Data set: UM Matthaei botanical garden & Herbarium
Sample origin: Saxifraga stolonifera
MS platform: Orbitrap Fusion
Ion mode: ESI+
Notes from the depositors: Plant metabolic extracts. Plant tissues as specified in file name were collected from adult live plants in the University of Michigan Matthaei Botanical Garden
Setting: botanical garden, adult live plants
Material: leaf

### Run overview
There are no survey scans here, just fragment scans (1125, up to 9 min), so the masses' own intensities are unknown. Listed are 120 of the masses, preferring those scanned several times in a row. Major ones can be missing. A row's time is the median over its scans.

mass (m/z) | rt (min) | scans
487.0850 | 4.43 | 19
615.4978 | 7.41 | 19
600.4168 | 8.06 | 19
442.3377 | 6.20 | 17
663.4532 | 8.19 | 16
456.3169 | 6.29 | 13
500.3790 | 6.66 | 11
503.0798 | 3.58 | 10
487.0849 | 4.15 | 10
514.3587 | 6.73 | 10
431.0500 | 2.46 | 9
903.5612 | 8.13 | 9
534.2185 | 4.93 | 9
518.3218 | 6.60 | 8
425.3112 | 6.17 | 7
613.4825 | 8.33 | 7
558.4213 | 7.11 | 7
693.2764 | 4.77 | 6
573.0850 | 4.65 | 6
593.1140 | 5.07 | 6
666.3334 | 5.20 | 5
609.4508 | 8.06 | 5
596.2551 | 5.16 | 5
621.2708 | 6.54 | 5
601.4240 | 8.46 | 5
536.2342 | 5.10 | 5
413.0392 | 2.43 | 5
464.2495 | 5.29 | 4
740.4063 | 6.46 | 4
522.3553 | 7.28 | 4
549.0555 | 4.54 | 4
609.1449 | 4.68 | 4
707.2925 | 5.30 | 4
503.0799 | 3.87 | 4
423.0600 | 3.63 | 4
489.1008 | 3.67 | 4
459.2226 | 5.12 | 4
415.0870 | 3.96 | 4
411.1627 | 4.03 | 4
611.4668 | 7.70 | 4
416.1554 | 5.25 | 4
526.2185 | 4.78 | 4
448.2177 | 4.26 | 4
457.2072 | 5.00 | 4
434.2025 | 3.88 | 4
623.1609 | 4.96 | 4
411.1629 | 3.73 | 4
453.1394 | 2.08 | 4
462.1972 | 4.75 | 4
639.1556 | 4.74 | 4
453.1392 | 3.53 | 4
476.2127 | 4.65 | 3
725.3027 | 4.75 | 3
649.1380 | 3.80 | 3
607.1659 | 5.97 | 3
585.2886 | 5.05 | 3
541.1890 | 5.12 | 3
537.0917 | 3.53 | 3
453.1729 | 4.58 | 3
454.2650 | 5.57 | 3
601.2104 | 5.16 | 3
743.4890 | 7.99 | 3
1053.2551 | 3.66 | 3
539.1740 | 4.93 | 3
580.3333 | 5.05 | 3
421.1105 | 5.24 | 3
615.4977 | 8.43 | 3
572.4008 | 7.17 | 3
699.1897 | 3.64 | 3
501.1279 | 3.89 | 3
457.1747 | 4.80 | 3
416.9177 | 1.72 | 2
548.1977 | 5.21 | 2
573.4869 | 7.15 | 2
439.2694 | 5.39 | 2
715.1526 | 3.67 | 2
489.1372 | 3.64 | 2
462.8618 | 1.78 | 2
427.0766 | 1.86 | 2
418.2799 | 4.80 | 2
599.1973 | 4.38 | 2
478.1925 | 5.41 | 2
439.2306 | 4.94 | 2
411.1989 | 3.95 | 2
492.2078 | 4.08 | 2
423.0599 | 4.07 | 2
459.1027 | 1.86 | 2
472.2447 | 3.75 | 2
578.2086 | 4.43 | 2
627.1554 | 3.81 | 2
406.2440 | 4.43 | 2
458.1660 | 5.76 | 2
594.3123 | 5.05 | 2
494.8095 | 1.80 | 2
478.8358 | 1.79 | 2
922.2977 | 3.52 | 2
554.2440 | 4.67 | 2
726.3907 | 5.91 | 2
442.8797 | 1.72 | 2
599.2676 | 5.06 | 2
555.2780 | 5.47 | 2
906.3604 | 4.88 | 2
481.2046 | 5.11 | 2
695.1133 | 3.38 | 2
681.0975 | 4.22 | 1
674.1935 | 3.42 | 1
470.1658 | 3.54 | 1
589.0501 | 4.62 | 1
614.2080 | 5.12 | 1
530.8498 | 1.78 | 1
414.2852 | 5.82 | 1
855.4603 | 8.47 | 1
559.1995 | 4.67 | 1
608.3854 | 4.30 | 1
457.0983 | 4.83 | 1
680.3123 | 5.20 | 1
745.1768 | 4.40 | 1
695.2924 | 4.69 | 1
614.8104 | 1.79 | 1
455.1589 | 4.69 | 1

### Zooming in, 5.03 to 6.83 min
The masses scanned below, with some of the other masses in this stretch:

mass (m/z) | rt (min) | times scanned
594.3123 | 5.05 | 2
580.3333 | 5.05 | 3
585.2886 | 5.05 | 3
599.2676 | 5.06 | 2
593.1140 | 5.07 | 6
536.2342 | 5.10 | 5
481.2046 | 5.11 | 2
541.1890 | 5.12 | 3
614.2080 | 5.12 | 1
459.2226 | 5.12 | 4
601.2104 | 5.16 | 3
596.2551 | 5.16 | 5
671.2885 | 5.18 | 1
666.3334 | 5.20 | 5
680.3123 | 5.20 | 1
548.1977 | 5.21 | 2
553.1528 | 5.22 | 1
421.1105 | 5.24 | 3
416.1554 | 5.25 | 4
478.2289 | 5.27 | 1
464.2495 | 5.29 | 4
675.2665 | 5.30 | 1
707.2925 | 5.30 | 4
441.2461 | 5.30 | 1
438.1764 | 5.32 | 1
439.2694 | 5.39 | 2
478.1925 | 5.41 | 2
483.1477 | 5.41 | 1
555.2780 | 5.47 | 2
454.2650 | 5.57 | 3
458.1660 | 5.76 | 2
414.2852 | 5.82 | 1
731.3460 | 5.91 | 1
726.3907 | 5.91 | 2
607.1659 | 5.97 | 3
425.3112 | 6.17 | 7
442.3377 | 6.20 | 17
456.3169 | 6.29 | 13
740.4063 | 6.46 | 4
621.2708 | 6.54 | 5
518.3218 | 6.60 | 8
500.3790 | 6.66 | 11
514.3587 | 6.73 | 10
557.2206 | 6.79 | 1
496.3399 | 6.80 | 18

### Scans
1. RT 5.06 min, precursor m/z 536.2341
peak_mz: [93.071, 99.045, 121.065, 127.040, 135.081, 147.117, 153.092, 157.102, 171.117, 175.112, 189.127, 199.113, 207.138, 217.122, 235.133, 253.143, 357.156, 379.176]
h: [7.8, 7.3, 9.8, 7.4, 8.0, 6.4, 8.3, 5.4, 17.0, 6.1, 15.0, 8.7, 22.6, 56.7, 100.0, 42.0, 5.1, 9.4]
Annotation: Assigned ions: 253.143 C14H21O4+, 235.133 C14H19O3+, 217.122 C14H17O2+, 207.138 C13H19O2+, 171.117 C13H15+, 121.065 C8H9O+. Likely formula C23H34O13 ([M+NH4]+, ion C23H38NO13+). (p = 0.98)

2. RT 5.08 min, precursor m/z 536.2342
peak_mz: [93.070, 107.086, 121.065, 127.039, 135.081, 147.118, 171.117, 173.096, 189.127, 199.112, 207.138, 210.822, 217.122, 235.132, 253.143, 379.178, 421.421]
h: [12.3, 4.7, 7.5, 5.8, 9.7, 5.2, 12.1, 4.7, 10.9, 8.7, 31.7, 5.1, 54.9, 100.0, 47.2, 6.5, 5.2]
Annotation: Fragments: 235.132 C14H19O3+, 217.122 C14H17O2+. Likely formula C23H34O13 ([M+NH4]+, ion C23H38NO13+). (p = 0.98)

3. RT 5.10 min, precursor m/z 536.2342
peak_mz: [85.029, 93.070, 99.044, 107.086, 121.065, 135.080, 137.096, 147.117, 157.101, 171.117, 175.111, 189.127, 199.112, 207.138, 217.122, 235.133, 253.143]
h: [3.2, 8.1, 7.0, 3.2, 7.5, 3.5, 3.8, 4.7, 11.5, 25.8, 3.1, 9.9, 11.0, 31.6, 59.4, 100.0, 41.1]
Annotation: Assigned product ions: 253.143 C14H21O4+, 235.133 C14H19O3+, 217.122 C14H17O2+, 207.138 C13H19O2+. Likely formula C23H34O13 ([M+NH4]+, ion C23H38NO13+). (p = 0.99)

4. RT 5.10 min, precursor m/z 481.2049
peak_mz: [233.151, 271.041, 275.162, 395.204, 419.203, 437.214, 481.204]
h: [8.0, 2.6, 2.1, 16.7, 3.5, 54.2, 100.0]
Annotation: Peaks explained: 437.214 C21H34NaO8+, 395.204 C19H32NaO7+, 233.151 C13H22NaO2+. Likely formula C22H34O10 ([M+Na]+, ion C22H34NaO10+). (p = 0.97).
Structure candidates for C22H34O10 [M+Na]+, most likely first:
CC1=CC(=O)CC(C)(C)C1CCC(C)OC1OC(COC(=O)CC(=O)O)C(O)C(O)C1O, p=0.35
none of these, p=0.65

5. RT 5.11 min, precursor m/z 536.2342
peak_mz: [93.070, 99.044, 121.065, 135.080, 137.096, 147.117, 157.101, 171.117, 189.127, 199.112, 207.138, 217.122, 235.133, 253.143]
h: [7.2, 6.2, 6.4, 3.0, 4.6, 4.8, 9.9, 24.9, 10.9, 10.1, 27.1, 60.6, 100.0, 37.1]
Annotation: Assigned ions: 253.143 C14H21O4+, 235.133 C14H19O3+, 217.122 C14H17O2+, 207.138 C13H19O2+. Likely formula C23H34O13 ([M+NH4]+, ion C23H38NO13+). (p = 0.99)

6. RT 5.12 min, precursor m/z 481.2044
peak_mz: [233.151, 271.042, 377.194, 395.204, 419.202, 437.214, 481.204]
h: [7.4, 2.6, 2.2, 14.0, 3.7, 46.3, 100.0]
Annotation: Assigned product ions: 437.214 C21H34NaO8+, 395.204 C19H32NaO7+, 233.151 C13H22NaO2+. Likely formula C22H34O10 ([M+Na]+, ion C22H34NaO10+). (p = 0.97).
Structure candidates for C22H34O10 [M+Na]+, most likely first:
CC1=CC(=O)CC(C)(C)C1CCC(C)OC1OC(COC(=O)CC(=O)O)C(O)C(O)C1O, p=0.35
none of these, p=0.65

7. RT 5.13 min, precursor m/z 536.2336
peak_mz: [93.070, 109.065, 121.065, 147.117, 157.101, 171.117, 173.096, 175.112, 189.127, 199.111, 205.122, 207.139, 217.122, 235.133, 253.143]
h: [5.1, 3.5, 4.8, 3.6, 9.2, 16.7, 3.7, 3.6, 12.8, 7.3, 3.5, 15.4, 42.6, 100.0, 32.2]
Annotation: Assigned ions: 235.133 C14H19O3+, 217.122 C14H17O2+. Likely formula C23H34O13 ([M+NH4]+, ion C23H38NO13+). (p = 0.98)

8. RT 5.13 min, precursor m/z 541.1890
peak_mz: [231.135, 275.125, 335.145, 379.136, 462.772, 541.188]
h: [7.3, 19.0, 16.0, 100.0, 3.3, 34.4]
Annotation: Elutes with scan 1, and the two masses fit one molecule, C23H34O13, as [M+NH4]+ there and [M+Na]+ here. So this ion is probably C23H34NaO13+.

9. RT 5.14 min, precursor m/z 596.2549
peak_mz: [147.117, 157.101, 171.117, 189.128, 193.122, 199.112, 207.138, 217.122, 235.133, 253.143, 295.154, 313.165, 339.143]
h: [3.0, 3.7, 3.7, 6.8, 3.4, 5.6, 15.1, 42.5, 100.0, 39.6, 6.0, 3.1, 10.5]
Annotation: Likely formula C25H38O15 ([M+NH4]+, ion C25H42NO15+). Another ion of the same compound would help confirm this. (p = 0.73)

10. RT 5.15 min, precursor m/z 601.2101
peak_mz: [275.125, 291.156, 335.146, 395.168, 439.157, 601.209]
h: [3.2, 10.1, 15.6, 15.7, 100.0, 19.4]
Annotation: Appears at about the same time as scan 9, and the two masses fit one molecule, C25H38O15, as [M+NH4]+ there and [M+Na]+ here. The ion is then C25H38NaO15+.

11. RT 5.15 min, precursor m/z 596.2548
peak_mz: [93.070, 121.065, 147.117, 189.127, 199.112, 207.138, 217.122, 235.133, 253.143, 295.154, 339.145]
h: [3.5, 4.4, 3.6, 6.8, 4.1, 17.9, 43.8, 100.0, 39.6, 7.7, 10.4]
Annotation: Likely formula C25H38O15 ([M+NH4]+, ion C25H42NO15+). Another ion of the same compound would help confirm this. (p = 0.73)

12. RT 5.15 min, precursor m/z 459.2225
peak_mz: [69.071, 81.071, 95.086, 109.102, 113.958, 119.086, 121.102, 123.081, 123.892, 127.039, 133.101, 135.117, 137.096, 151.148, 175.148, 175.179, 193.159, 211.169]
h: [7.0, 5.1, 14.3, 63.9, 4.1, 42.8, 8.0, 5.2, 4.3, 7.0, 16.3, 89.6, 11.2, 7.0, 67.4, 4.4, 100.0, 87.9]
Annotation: Appears at about the same time as scan 4, and together they fit one molecule, C22H34O10, as [M+Na]+ there and [M+H]+ here. Fragments: 193.159 C13H21O+, 135.117 C10H15+. Tentatively CC1=CC(=O)CC(C)(C)C1CCC(C)OC1OC(COC(=O)CC(=O)O)C(O)C(O)C1O or a related isomer (C22H34O10, [M+H]+). (p = 0.69)

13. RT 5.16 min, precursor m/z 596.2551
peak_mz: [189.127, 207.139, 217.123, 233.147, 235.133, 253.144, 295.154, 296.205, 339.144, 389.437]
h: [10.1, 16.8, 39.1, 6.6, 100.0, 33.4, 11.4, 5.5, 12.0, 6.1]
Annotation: Likely formula C25H38O15 ([M+NH4]+, ion C25H42NO15+). Another ion of the same compound would help confirm this. (p = 0.73)

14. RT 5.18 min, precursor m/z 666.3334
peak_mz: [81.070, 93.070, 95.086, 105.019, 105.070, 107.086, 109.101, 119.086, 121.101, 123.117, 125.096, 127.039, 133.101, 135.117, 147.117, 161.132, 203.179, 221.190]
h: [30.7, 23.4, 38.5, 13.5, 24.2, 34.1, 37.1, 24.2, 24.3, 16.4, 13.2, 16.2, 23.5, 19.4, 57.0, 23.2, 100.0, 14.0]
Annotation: Assigned ions: 203.179 C15H23+, 147.117 C11H15+, 109.101 C8H13+, 95.086 C7H11+. Likely formula C30H48O15 ([M+NH4]+, ion C30H52NO15+). (p = 0.97)

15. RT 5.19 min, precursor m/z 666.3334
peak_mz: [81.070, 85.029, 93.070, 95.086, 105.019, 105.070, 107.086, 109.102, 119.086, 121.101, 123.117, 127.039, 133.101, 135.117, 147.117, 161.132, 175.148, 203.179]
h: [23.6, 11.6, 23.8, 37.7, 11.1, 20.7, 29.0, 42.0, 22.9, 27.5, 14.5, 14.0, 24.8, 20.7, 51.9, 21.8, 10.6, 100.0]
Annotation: Peaks explained: 203.179 C15H23+, 147.117 C11H15+, 121.101 C9H13+, 109.102 C8H13+, 107.086 C8H11+, 95.086 C7H11+. Likely formula C30H48O15 ([M+NH4]+, ion C30H52NO15+). (p = 0.98)

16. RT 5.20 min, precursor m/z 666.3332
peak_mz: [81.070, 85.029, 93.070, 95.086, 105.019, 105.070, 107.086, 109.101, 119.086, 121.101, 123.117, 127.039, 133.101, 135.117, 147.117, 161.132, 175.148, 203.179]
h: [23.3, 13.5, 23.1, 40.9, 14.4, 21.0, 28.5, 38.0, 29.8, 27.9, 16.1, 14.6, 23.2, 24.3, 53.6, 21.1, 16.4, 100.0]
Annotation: Fragments: 203.179 C15H23+, 147.117 C11H15+, 95.086 C7H11+. Likely formula C30H48O15 ([M+NH4]+, ion C30H52NO15+). (p = 0.98)

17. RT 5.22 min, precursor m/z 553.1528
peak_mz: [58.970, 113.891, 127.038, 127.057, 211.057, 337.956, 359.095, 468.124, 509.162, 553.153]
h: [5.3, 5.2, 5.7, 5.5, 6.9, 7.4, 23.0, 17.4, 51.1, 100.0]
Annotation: Fragments: 359.095 C13H20NaO10+, 211.057 C8H12NaO5+. Tentative composition C23H30NaO14+.

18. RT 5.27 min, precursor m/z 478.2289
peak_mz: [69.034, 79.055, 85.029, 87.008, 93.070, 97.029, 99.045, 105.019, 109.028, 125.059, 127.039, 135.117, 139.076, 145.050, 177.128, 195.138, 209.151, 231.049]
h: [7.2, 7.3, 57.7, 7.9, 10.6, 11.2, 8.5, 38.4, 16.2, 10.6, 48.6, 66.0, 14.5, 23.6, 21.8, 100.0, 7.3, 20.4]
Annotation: Assigned ions: 195.138 C12H19O2+, 145.050 C6H9O4+, 135.117 C10H15+, 127.039 C6H7O3+, 105.019 C3H5O4+, 85.029 C4H5O2+. Likely formula C21H32O11 ([M+NH4]+, ion C21H36NO11+). (p = 0.98).
Structure candidates for C21H32O11 [M+NH4]+, most likely first:
CCC=CCC1C(CC(=O)O)CCC1OC1OC(COC(=O)CC(=O)O)C(O)C(O)C1O (in silico), p=0.12
none of these, p=0.88

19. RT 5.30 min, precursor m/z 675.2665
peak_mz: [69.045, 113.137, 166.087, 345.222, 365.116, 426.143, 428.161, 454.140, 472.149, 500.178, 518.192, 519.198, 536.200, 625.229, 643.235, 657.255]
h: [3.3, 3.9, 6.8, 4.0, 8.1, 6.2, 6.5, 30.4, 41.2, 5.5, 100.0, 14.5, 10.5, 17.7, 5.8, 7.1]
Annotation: Fragment formulas: 518.192 C28H28N3O7+, 454.140 C26H20N3O5+. Likely formula C35H38N4O10 ([M+H]+, ion C35H39N4O10+). (p = 0.97)

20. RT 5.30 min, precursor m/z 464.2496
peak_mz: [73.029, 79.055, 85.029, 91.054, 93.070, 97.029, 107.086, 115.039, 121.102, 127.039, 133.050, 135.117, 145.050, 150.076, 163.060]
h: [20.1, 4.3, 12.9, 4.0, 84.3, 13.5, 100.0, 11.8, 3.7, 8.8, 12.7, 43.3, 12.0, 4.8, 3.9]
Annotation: Fragment formulas: 135.117 C10H15+, 107.086 C8H11+, 97.029 C5H5O2+, 93.070 C7H9+, 85.029 C4H5O2+, 73.029 C3H5O2+. [M+NH4]+ of C21H34O10; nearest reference CC1(C)C2CC=C(COC3OC(COC4OCC(O)(CO)C4O)C(O)C(O)C3O)C1C2, or a close isomer. The isomer [(1S,5R)-6,6-Dimethylbicyclo[3.1.1]hept-2-en-2-yl]methyl 6-O-alpha-L-arabinopyranosyl-beta-D-glucopyranoside (CC1(C)C2CC=C(COC3OC(COC4OCC(O)C(O)C4O)C(O)C(O)C3O)C1C2) fits about as well.

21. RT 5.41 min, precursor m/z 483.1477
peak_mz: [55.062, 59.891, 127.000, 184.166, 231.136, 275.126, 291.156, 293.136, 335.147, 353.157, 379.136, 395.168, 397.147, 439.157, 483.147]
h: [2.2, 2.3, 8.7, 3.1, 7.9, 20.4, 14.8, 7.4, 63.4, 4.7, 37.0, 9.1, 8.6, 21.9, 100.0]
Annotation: Assigned product ions: 379.136 C17H24NaO8+, 335.147 C16H24NaO6+. Likely formula C20H28O12 ([M+Na]+, ion C20H28NaO12+). (p = 0.97)

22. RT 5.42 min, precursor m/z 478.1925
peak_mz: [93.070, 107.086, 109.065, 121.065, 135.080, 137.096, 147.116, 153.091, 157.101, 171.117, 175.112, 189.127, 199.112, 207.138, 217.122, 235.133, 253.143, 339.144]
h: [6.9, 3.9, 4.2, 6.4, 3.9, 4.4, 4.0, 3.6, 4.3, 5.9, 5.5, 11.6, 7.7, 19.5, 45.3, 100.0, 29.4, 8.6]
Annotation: Appears at about the same time as scan 21, and together they fit one molecule, C20H28O12, as [M+Na]+ there and [M+NH4]+ here. The ion is then C20H32NO12+.

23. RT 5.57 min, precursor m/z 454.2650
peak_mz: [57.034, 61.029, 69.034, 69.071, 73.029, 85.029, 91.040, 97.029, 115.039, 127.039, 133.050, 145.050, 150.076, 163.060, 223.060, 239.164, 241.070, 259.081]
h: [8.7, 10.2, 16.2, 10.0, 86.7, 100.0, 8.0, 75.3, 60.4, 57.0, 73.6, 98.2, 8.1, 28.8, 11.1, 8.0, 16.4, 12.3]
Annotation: Fragments: 145.050 C6H9O4+, 133.050 C5H9O4+, 115.039 C5H7O3+, 97.029 C5H5O2+, 85.029 C4H5O2+, 73.029 C3H5O2+. Likely formula C20H36O10 ([M+NH4]+, ion C20H40NO10+). (p = 1.00) Likely class: Fatty Acyls.

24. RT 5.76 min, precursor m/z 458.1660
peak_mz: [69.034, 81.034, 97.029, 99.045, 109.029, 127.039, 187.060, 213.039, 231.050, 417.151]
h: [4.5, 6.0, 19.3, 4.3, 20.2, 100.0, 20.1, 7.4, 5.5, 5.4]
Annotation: Assigned product ions: 187.060 C8H11O5+, 127.039 C6H7O3+, 109.029 C6H5O2+, 97.029 C5H5O2+. Ion formula C20H28NO11+; adduct and structure open. (p = 0.99)

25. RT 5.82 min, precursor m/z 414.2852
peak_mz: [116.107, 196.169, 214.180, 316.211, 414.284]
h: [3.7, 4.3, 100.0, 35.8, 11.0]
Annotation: Formula candidates: C22H40NO6+ 0.80. If C22H40NO6+: fragments: 316.211 C16H30NO5+, 214.180 C12H24NO2+.

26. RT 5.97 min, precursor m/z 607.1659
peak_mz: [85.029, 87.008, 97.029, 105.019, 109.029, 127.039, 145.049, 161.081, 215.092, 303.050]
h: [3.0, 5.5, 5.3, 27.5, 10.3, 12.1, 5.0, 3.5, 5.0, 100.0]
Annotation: Fragments: 303.050 C15H11O7+, 127.039 C6H7O3+, 105.019 C3H5O4+. Ion formula C28H31O15+; adduct and structure open. (p = 0.99)

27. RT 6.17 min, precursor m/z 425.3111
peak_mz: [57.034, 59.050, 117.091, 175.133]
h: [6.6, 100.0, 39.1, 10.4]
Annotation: Assigned product ions: 175.133 C9H19O3+, 117.091 C6H13O2+, 59.050 C3H7O+, 57.034 C3H5O+. Putatively PPG (7) (C21H44O8, [M+H]+): CC(O)COC(C)COC(C)COC(C)COC(C)COC(C)COC(C)CO

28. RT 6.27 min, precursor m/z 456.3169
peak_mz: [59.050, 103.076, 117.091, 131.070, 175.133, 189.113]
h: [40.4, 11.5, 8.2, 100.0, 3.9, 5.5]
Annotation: Fragments: 131.070 C6H11O3+, 59.050 C3H7O+. Likely formula C21H42O9 ([M+NH4]+, ion C21H46NO9+). (p = 0.99).
Structure candidates for C21H42O9 [M+NH4]+, most likely first:
CC(O)COC(C)COC(C)COC(C)COC(C)COC(C)COC(C)C(=O)O (in silico), p=0.15
CC(O)COC(C)COC(C)COC(C)COC(C)COC(C)COCCC(=O)O, p=0.05
none of these, p=0.80

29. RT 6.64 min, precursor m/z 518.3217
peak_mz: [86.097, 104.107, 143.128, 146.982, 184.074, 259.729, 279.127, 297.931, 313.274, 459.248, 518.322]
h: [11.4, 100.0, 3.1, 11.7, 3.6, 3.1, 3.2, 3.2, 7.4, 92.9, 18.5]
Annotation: Losses: C3H9N (trimethylamine) to 459.248. Characteristic ions: 104.107 choline. Lipid LPC 16:0 (C24H50NO7P, [M+Na]+), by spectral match.

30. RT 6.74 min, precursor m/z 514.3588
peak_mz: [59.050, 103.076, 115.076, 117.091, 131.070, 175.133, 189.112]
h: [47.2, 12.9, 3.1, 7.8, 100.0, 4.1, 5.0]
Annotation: Likely formula C24H48O10 ([M+NH4]+, ion C24H52NO10+). (p = 0.98).
Structure candidates for C24H48O10 [M+NH4]+, most likely first:
CC(O)COC(C)COC(C)COC(C)COC(C)COC(C)COC(C)COC(C)C(=O)O (in silico), p=0.16
CC(O)COC(C)COC(C)COC(C)C(=O)OC(C)COC(C)COC(C)COC(C)CO, p=0.08
CC(O)COC(C)COC(C)COC(C)COC(C)COC(C)COC(C)COCCC(=O)O, p=0.04
none of these, p=0.72

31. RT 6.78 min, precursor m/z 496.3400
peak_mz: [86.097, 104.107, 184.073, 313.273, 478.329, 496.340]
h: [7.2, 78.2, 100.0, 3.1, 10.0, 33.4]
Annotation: Fragment formulas: 478.329 C24H49NO6P+, 184.073 C5H15NO4P+, 104.107 C5H14NO+, 86.097 C5H12N+. Fragments are those of a lysophosphatidylcholine. Mass fits LPC 16:0, C24H50NO7P, as [M+H]+.

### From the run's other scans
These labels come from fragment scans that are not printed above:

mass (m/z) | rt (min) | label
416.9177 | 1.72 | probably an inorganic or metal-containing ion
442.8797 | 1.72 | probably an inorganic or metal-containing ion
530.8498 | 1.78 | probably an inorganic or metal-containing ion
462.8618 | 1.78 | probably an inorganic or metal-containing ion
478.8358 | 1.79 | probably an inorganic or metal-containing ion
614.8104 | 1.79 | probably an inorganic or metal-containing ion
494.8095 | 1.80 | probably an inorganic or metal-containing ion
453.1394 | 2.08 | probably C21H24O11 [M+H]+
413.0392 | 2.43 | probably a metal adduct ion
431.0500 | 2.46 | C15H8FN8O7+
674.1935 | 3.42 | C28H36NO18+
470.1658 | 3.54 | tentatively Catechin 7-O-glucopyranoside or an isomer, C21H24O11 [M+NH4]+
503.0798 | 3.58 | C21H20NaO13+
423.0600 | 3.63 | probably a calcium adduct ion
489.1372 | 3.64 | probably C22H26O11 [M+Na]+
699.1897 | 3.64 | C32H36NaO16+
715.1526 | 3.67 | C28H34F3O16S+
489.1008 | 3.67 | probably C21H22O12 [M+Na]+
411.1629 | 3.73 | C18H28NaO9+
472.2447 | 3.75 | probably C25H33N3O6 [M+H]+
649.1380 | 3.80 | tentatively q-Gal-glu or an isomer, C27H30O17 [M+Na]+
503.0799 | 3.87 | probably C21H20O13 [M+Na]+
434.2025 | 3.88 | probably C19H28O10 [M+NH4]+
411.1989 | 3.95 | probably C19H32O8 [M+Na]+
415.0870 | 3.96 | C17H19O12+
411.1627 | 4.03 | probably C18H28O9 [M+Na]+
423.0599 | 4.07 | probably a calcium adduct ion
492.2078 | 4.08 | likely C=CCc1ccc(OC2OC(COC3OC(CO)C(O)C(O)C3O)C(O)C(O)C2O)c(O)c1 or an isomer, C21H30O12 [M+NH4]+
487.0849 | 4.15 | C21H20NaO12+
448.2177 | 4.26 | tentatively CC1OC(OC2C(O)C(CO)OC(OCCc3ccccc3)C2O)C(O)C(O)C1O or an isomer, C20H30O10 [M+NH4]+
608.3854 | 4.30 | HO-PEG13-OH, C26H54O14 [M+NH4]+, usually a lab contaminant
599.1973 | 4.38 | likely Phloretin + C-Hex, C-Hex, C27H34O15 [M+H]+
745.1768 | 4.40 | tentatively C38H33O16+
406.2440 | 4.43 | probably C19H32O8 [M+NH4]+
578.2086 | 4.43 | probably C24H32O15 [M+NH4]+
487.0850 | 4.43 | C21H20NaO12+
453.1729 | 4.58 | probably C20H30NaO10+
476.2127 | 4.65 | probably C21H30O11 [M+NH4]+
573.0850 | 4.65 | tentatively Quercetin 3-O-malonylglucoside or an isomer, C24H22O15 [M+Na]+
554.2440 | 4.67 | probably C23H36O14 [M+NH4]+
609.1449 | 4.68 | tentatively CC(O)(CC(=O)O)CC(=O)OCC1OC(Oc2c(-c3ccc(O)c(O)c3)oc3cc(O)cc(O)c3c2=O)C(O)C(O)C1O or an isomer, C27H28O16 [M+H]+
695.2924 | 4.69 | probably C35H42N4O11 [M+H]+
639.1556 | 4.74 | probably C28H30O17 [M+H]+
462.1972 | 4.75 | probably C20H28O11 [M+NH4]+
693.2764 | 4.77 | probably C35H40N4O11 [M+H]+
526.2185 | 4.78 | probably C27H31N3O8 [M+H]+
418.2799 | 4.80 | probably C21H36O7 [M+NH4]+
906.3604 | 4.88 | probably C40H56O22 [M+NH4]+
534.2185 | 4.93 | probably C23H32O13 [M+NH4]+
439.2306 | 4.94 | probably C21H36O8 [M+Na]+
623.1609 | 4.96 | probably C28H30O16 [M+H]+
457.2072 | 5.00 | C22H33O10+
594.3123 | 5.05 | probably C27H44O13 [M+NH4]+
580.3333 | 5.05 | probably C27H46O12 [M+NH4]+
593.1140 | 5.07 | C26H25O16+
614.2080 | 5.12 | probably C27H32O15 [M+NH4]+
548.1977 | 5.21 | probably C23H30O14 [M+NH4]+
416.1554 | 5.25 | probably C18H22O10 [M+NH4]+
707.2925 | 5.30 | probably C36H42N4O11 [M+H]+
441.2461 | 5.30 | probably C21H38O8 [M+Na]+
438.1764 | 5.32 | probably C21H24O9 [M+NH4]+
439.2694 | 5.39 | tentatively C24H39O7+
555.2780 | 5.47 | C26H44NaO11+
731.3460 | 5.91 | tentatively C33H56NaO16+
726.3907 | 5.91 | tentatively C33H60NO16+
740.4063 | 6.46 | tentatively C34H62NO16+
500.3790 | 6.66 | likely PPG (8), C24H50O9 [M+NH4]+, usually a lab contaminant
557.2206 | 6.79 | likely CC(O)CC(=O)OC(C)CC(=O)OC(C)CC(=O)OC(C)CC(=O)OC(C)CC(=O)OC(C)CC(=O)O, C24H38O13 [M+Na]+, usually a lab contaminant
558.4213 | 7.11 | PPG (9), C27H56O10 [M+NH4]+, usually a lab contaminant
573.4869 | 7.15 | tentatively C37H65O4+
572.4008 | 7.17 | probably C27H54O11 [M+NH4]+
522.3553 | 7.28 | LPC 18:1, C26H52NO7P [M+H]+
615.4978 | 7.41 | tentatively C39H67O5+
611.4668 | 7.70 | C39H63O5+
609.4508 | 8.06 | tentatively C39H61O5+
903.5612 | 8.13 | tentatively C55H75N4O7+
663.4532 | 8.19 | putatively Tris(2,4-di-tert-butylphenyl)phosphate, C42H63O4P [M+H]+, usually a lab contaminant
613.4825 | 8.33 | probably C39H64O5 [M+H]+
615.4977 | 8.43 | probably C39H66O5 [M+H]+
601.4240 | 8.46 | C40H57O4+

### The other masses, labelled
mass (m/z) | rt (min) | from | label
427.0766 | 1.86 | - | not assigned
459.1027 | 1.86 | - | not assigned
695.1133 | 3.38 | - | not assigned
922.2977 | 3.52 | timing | probably [2M+NH4]+ of the molecule that gives 470.1658 (tentatively Catechin 7-O-glucopyranoside or an isomer)
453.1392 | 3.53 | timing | probably [M+H]+ of the molecule that gives 470.1658 (tentatively Catechin 7-O-glucopyranoside or an isomer)
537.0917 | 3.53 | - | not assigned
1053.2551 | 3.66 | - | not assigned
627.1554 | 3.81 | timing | probably [M+H]+ of the molecule that gives 649.1380 (tentatively q-Gal-glu or an isomer)
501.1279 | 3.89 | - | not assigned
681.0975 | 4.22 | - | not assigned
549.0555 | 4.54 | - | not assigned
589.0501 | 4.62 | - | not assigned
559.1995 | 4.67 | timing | probably [M+Na]+ of the molecule that gives 554.2440 (C23H36O14)
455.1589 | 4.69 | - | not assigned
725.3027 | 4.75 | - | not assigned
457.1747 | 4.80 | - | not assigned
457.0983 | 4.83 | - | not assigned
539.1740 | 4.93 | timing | probably [M+Na]+ of the molecule that gives 534.2185 (C23H32O13)
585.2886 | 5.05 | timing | probably [M+Na]+ of the molecule that gives 580.3333 (C27H46O12)
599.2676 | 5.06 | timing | probably [M+Na]+ of the molecule that gives 594.3123 (C27H44O13)
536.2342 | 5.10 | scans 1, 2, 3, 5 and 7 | probably C23H34O13 [M+NH4]+
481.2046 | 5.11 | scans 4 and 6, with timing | probably [M+Na]+ of the molecule that gives 459.2226 (C22H34O10)
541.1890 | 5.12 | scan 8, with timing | probably [M+Na]+ of the molecule that gives 536.2342 (C23H34O13)
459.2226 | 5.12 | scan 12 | tentatively CC1=CC(=O)CC(C)(C)C1CCC(C)OC1OC(COC(=O)CC(=O)O)C(O)C(O)C1O or an isomer, C22H34O10 [M+H]+
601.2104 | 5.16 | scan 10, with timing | probably [M+Na]+ of the molecule that gives 596.2551 (C25H38O15)
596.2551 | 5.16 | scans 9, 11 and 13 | probably C25H38O15 [M+NH4]+
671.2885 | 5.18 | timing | probably [M+Na]+ of the molecule that gives 666.3334 (C30H48O15)
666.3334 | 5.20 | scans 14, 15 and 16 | probably C30H48O15 [M+NH4]+
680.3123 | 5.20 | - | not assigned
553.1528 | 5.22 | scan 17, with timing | probably [M+Na]+ of the molecule that gives 548.1977 (C23H30O14)
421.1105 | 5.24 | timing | probably [M+Na]+ of the molecule that gives 416.1554 (C18H22O10)
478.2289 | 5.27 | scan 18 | probably C21H32O11 [M+NH4]+
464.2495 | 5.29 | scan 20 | tentatively CC1(C)C2CC=C(COC3OC(COC4OCC(O)(CO)C4O)C(O)C(O)C3O)C1C2 or an isomer, C21H34O10 [M+NH4]+
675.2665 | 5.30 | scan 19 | probably C35H38N4O10 [M+H]+
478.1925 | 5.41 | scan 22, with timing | probably [M+NH4]+ of the molecule that gives 483.1477 (C20H28O12)
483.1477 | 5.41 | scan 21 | probably C20H28O12 [M+Na]+
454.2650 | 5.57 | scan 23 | probably C20H36O10 [M+NH4]+
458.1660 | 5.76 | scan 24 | C20H28NO11+
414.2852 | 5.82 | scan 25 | not assigned
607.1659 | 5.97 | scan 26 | C28H31O15+
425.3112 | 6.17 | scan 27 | putatively PPG (7), C21H44O8 [M+H]+, usually a lab contaminant
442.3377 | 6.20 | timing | probably [M+NH4]+ of the molecule that gives 425.3112 (putatively PPG (7)), usually a lab contaminant
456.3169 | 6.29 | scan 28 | probably C21H42O9 [M+NH4]+
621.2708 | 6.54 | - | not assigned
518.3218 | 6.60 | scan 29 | putatively LPC 16:0, C24H50NO7P [M+Na]+
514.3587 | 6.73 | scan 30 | probably C24H48O10 [M+NH4]+
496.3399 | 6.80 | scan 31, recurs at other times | LPC 16:0, C24H50NO7P [M+H]+ (perhaps background, or a peak's tail)
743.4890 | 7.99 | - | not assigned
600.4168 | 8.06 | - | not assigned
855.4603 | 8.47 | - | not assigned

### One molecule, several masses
- At 3.54 min, 3 masses probably come from one molecule, tentatively Catechin 7-O-glucopyranoside or an isomer (C21H24O11): 470.1658 [M+NH4]+, 453.1392 [M+H]+ and 922.2977 [2M+NH4]+.
- At 3.80 min, 2 masses probably come from one molecule, tentatively q-Gal-glu or an isomer (C27H30O17): 649.1380 [M+Na]+ and 627.1554 [M+H]+.
- At 4.67 min, 2 masses probably come from one molecule, C23H36O14: 554.2440 [M+NH4]+ and 559.1995 [M+Na]+.
- At 4.93 min, 2 masses probably come from one molecule, C23H32O13: 534.2185 [M+NH4]+ and 539.1740 [M+Na]+.
- At 5.05 min, 2 masses probably come from one molecule, C27H44O13: 594.3123 [M+NH4]+ and 599.2676 [M+Na]+.
- At 5.05 min, 2 masses probably come from one molecule, C27H46O12: 580.3333 [M+NH4]+ and 585.2886 [M+Na]+.
- At 5.10 min, 2 masses probably come from one molecule, C23H34O13: 536.2342 [M+NH4]+ and 541.1890 [M+Na]+.
- At 5.12 min, 2 masses probably come from one molecule, tentatively CC1=CC(=O)CC(C)(C)C1CCC(C)OC1OC(COC(=O)CC(=O)O)C(O)C(O)C1O or an isomer (C22H34O10): 459.2226 [M+H]+ and 481.2046 [M+Na]+.
- At 5.16 min, 2 masses probably come from one molecule, C25H38O15: 596.2551 [M+NH4]+ and 601.2104 [M+Na]+.
- At 5.20 min, 2 masses probably come from one molecule, C30H48O15: 666.3334 [M+NH4]+ and 671.2885 [M+Na]+.
- At 5.21 min, 2 masses probably come from one molecule, C23H30O14: 548.1977 [M+NH4]+ and 553.1528 [M+Na]+.
- At 5.25 min, 2 masses probably come from one molecule, C18H22O10: 416.1554 [M+NH4]+ and 421.1105 [M+Na]+.
- At 5.41 min, 2 masses probably come from one molecule, C20H28O12: 483.1477 [M+Na]+ and 478.1925 [M+NH4]+.
- At 6.17 min, 2 masses probably come from one molecule, putatively PPG (7) (C21H44O8), usually a lab contaminant: 425.3112 [M+H]+ and 442.3377 [M+NH4]+.